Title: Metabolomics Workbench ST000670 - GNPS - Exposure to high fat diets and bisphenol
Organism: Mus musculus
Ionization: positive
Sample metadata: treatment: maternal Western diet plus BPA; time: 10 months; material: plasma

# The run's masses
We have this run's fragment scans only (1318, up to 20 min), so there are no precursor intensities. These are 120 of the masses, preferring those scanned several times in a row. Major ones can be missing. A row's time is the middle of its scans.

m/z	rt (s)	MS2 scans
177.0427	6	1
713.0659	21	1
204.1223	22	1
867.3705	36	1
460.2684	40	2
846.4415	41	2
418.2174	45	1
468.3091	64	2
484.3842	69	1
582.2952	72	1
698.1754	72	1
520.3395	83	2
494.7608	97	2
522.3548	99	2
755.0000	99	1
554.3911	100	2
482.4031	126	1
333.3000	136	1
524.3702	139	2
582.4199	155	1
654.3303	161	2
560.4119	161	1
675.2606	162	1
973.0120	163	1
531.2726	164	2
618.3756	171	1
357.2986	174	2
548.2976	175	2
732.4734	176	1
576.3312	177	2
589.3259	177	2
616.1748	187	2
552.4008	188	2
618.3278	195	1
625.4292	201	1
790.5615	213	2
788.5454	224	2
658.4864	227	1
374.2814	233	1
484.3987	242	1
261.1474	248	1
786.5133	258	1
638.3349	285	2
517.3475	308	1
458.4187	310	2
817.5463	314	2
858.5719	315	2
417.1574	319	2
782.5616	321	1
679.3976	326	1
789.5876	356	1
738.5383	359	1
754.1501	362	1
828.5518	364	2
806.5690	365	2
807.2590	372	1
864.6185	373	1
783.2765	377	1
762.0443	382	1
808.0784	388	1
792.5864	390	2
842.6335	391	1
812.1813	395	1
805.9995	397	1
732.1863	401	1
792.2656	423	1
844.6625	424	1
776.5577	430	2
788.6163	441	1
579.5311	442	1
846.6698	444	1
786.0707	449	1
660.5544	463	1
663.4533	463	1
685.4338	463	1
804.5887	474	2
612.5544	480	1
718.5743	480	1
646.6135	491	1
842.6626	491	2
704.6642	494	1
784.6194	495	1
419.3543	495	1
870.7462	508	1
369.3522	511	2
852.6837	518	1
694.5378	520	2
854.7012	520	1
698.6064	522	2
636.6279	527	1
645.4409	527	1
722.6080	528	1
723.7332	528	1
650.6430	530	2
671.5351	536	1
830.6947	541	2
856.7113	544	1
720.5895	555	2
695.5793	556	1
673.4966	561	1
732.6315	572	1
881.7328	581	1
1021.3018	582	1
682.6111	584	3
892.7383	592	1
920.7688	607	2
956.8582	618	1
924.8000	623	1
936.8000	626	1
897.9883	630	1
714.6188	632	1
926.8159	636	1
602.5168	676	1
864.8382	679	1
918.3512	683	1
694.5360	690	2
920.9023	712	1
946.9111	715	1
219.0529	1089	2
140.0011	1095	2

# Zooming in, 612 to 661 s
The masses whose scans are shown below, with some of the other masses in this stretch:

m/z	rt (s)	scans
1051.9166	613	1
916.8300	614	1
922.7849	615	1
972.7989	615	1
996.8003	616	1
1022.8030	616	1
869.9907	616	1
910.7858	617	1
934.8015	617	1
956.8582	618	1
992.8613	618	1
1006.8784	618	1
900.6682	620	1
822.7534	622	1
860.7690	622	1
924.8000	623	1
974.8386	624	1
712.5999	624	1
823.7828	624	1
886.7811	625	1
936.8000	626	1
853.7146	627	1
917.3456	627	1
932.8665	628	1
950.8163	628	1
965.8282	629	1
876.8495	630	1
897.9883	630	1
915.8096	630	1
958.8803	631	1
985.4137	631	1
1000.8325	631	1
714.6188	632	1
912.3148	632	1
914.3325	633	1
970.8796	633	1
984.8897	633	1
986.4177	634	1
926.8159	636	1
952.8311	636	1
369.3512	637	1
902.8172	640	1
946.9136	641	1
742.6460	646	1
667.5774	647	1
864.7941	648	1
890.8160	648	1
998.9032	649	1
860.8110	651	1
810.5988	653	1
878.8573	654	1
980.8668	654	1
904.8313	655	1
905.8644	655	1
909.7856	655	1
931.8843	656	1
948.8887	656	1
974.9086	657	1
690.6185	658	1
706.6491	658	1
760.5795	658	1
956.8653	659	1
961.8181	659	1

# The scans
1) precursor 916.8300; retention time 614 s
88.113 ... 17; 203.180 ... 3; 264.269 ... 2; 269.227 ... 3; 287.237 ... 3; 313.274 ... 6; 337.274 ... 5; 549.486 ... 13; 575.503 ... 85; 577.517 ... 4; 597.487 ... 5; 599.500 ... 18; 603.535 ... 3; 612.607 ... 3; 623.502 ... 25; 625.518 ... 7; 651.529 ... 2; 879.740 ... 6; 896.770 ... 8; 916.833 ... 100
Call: C58H110NO6+; most likely C58H106O6 as [M+NH4]+. No structure assigned. (p = 0.82)

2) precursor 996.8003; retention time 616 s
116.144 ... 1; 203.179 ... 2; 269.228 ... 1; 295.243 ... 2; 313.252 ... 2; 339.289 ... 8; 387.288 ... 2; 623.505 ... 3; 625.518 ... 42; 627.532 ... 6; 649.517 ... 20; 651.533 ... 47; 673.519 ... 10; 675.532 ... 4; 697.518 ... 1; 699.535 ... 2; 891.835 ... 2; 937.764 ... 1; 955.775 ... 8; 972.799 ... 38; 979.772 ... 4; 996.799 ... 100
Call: Ion formula C65H106NO6+; adduct and structure open. (p = 0.91) Class: Glycerolipids.

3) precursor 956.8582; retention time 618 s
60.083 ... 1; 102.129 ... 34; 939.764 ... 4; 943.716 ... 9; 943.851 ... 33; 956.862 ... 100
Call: Ion formula probably C61H114NO6+. A better scan would help confirm this.

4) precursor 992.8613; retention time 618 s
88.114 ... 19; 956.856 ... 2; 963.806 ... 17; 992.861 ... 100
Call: Ion formula probably C64H114NO6+. A better scan would help confirm this.

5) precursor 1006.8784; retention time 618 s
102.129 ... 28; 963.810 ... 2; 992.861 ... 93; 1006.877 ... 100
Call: Ion formula probably C65H116NO6+. (p = 0.88) Class: Glycerolipids.

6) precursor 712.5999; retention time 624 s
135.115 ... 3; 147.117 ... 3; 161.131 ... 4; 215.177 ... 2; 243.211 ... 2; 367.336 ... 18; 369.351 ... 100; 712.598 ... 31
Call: Tentatively the lipid CE 22:7 (C49H74O2, [M+NH4]+). (p = 0.65)

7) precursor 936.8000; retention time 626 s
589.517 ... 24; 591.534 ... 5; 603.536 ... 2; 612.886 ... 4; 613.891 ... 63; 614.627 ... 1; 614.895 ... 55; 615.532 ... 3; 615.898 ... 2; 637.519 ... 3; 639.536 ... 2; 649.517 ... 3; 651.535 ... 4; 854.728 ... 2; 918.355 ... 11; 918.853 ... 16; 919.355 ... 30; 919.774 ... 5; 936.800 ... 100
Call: Lipid: TG 57:7 (C60H102O6, [M+NH4]+).

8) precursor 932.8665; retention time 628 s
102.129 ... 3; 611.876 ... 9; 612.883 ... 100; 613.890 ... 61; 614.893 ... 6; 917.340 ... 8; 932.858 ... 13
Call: Ion formula probably C59H114NO6+. A better scan would help confirm this. Much of the strong signal is not assigned to this ion.

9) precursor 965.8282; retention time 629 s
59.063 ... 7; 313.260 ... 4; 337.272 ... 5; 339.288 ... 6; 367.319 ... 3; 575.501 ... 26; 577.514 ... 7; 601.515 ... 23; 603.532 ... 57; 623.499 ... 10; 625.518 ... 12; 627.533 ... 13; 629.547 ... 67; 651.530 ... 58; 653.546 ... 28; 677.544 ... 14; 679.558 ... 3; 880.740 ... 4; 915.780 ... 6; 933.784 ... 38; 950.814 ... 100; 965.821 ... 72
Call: Ion formula probably C61H109N2O6+. This ion alone may not settle the call. (p = 0.82)

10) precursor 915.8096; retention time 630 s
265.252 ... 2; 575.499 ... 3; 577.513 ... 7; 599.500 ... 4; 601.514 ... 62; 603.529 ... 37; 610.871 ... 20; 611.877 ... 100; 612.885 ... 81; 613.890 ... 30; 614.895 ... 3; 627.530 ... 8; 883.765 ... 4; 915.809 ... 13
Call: Ion formula probably C57H107N2O6+. This ion alone may not settle the call. Much of the strong signal is not assigned to this ion.

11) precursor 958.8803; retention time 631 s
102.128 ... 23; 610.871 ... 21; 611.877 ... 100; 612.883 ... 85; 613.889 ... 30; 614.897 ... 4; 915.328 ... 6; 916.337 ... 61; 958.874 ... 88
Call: Ion formula probably C61H116NO6+. A better scan would help confirm this. Much of the strong signal is not assigned to this ion.

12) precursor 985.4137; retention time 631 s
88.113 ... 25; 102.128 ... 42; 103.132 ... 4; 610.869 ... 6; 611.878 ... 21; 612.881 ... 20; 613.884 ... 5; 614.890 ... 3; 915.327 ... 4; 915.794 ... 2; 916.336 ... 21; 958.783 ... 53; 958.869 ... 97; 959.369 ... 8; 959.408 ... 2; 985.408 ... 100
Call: By mass alone: 102.128 C6H16N+, 88.113 C5H14N+.

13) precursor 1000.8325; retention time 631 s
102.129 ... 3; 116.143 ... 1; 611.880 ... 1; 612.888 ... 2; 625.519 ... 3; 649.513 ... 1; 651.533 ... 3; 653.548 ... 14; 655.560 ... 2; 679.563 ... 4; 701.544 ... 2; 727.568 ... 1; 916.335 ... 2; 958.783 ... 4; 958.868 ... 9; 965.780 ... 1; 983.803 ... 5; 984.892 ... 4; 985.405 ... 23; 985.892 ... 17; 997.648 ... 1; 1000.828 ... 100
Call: Neutral losses: C3H6 to 958.783. Ion formula C65H110NO6+; adduct and structure open.

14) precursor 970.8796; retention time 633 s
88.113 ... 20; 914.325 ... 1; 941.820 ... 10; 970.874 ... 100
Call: Ion formula probably C62H116NO6+. (p = 0.82)

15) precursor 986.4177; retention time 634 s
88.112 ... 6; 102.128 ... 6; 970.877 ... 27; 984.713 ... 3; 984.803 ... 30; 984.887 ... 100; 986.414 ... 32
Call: By mass alone: 102.128 C6H16N+, 88.112 C5H14N+.

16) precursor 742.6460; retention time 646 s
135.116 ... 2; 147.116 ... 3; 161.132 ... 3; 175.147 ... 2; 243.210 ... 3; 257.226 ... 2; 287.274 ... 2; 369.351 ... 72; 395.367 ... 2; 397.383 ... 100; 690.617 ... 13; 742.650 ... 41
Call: CE 24:6, C51H80O2, [M+NH4]+; cholesteryl ester by its class-specific fragments.

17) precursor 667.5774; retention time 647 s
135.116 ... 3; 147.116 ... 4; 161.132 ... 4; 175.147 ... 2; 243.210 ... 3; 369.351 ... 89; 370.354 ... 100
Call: Formula candidates: C43H75N2O3+ 0.10.

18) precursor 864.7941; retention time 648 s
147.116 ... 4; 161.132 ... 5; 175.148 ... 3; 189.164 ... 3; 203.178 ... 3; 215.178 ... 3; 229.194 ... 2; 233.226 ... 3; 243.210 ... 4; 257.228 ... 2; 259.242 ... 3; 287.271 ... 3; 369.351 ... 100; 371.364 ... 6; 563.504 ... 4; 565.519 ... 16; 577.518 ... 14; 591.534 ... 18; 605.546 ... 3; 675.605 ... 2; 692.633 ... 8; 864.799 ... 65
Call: C54H106NO6+; most likely C54H102O6 as [M+NH4]+. No structure assigned. (p = 0.94) Class: Glycerolipids.

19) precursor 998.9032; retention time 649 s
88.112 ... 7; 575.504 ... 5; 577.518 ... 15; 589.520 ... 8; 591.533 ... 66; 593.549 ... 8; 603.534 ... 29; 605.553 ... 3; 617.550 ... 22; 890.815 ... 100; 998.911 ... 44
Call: Ion formula probably C64H120NO6+. A better scan would help confirm this. (p = 0.81)

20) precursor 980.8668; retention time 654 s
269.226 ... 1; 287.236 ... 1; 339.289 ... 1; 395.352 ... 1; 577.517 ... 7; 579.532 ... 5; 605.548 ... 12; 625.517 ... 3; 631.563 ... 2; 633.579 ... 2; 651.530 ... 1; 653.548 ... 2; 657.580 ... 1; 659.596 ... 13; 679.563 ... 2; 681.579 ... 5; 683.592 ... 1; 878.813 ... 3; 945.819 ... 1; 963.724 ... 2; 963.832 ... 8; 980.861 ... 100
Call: Ion formula C63H114NO6+; adduct and structure open. (p = 0.98)

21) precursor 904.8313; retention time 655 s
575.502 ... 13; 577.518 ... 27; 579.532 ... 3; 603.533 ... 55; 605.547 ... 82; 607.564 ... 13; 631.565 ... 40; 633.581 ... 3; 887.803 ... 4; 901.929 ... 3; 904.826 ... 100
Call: Lipid: TG 54:2 (C57H106O6, [M+NH4]+). Only the total of carbons and double bonds is known.

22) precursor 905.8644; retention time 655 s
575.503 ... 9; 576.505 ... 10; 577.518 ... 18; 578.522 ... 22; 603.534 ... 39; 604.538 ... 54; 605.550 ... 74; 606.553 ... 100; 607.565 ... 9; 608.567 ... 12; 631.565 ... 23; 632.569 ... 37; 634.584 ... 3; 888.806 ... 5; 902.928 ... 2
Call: Ion formula probably C57H113N2O5+. This ion alone may not settle the call.

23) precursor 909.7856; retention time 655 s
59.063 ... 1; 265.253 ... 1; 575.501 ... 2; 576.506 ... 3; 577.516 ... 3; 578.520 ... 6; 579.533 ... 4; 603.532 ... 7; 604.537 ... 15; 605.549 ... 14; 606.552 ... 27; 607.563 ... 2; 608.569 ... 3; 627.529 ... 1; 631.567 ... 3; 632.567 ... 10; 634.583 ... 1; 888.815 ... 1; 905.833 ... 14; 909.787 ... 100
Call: Comes out with scan 21, and the two masses fit one molecule, C57H106O6, as [M+NH4]+ there and [M+Na]+ here. So this ion is probably C57H106NaO6+.

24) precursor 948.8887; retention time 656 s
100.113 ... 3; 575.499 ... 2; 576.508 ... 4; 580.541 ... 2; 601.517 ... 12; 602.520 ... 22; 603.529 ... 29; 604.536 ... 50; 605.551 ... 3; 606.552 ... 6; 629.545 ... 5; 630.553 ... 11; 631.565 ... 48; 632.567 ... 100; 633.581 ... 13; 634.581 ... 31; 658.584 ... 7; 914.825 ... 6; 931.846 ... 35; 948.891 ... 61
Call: Ion formula probably C60H118NO6+. Much of the strong signal is not assigned to this ion.

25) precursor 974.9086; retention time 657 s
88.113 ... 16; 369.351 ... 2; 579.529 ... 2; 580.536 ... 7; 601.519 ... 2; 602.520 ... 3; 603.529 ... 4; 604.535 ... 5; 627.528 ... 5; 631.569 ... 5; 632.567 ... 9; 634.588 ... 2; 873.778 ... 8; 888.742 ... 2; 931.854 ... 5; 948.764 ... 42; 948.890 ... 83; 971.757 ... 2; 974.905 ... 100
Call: Ion formula probably C62H120NO6+. (p = 0.76)

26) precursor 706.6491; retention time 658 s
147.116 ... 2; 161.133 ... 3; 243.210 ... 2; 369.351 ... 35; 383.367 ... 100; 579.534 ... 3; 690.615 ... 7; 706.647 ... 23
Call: Ion formula C48H84NO2+; adduct and structure open. (p = 1.00)

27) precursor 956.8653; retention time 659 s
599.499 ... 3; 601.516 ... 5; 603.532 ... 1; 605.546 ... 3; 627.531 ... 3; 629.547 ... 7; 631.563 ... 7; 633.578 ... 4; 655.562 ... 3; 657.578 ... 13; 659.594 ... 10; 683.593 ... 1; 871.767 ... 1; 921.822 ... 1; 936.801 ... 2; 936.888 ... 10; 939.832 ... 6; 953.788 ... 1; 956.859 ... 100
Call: Lipid: TG 58:4 (C61H110O6, [M+NH4]+).

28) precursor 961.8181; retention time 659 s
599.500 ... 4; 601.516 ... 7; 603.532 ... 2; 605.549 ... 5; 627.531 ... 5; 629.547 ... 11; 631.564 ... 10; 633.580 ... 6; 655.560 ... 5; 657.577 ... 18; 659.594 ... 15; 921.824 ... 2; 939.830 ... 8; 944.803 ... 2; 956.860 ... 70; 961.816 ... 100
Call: Appears at about the same time as scan 27, and together they fit one molecule, C61H110O6, as [M+NH4]+ there and [M+Na]+ here. That would make the ion C61H110NaO6+.

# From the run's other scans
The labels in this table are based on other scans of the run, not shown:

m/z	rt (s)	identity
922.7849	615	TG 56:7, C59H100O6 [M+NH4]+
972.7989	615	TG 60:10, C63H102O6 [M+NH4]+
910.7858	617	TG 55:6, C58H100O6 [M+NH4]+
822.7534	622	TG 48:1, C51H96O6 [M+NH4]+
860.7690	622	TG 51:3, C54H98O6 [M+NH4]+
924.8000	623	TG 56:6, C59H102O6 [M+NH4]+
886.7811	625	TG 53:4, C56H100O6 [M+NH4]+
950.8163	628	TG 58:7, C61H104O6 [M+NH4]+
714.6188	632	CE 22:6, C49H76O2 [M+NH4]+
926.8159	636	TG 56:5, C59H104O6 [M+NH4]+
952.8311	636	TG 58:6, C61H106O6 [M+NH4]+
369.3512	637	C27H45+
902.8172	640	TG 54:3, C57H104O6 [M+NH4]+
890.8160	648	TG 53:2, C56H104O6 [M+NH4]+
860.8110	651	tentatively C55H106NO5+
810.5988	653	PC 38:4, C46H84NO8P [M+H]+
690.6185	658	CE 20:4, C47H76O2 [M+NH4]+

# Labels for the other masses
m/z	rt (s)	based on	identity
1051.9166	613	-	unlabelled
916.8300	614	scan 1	probably C58H106O6 [M+NH4]+
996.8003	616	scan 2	C65H106NO6+
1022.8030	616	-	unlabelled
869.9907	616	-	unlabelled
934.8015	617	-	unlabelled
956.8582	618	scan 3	tentatively C61H114NO6+
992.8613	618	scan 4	tentatively C64H114NO6+
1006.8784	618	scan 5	tentatively C65H116NO6+
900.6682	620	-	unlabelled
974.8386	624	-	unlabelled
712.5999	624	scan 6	tentatively CE 22:7, C49H74O2 [M+NH4]+
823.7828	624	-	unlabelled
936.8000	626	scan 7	TG 57:7, C60H102O6 [M+NH4]+
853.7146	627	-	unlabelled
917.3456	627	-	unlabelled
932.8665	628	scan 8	tentatively C59H114NO6+ (the spectrum may be mixed)
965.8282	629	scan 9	tentatively C61H109N2O6+
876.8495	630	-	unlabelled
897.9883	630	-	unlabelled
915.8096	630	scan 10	tentatively C57H107N2O6+ (the spectrum may be mixed)
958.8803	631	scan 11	tentatively C61H116NO6+ (the spectrum may be mixed)
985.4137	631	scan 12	unlabelled
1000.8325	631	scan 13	probably C65H110NO6+
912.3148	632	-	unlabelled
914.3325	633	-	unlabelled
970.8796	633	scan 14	tentatively C62H116NO6+
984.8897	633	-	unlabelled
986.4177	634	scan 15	unlabelled
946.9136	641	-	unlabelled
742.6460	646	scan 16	CE 24:6, C51H80O2 [M+NH4]+
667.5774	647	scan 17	unlabelled
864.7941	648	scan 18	probably C54H102O6 [M+NH4]+
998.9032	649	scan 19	tentatively C64H120NO6+
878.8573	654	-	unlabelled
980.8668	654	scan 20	C63H114NO6+
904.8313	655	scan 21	TG 54:2, C57H106O6 [M+NH4]+
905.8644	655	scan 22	tentatively C57H113N2O5+
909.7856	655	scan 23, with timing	probably [M+Na]+ of the molecule that gives 904.8313 (TG 54:2)
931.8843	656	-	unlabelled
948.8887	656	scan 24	tentatively C60H118NO6+ (the spectrum may be mixed)
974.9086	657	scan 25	tentatively C62H120NO6+
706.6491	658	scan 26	C48H84NO2+
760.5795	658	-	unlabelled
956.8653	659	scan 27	TG 58:4, C61H110O6 [M+NH4]+
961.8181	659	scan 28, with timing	probably [M+Na]+ of the molecule that gives 956.8653 (TG 58:4)

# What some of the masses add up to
- At 655 s, 2 masses probably come from one molecule, TG 54:2 (C57H106O6): 904.8313 [M+NH4]+ and 909.7856 [M+Na]+.
- At 659 s, 2 masses probably come from one molecule, TG 58:4 (C61H110O6): 956.8653 [M+NH4]+ and 961.8181 [M+Na]+.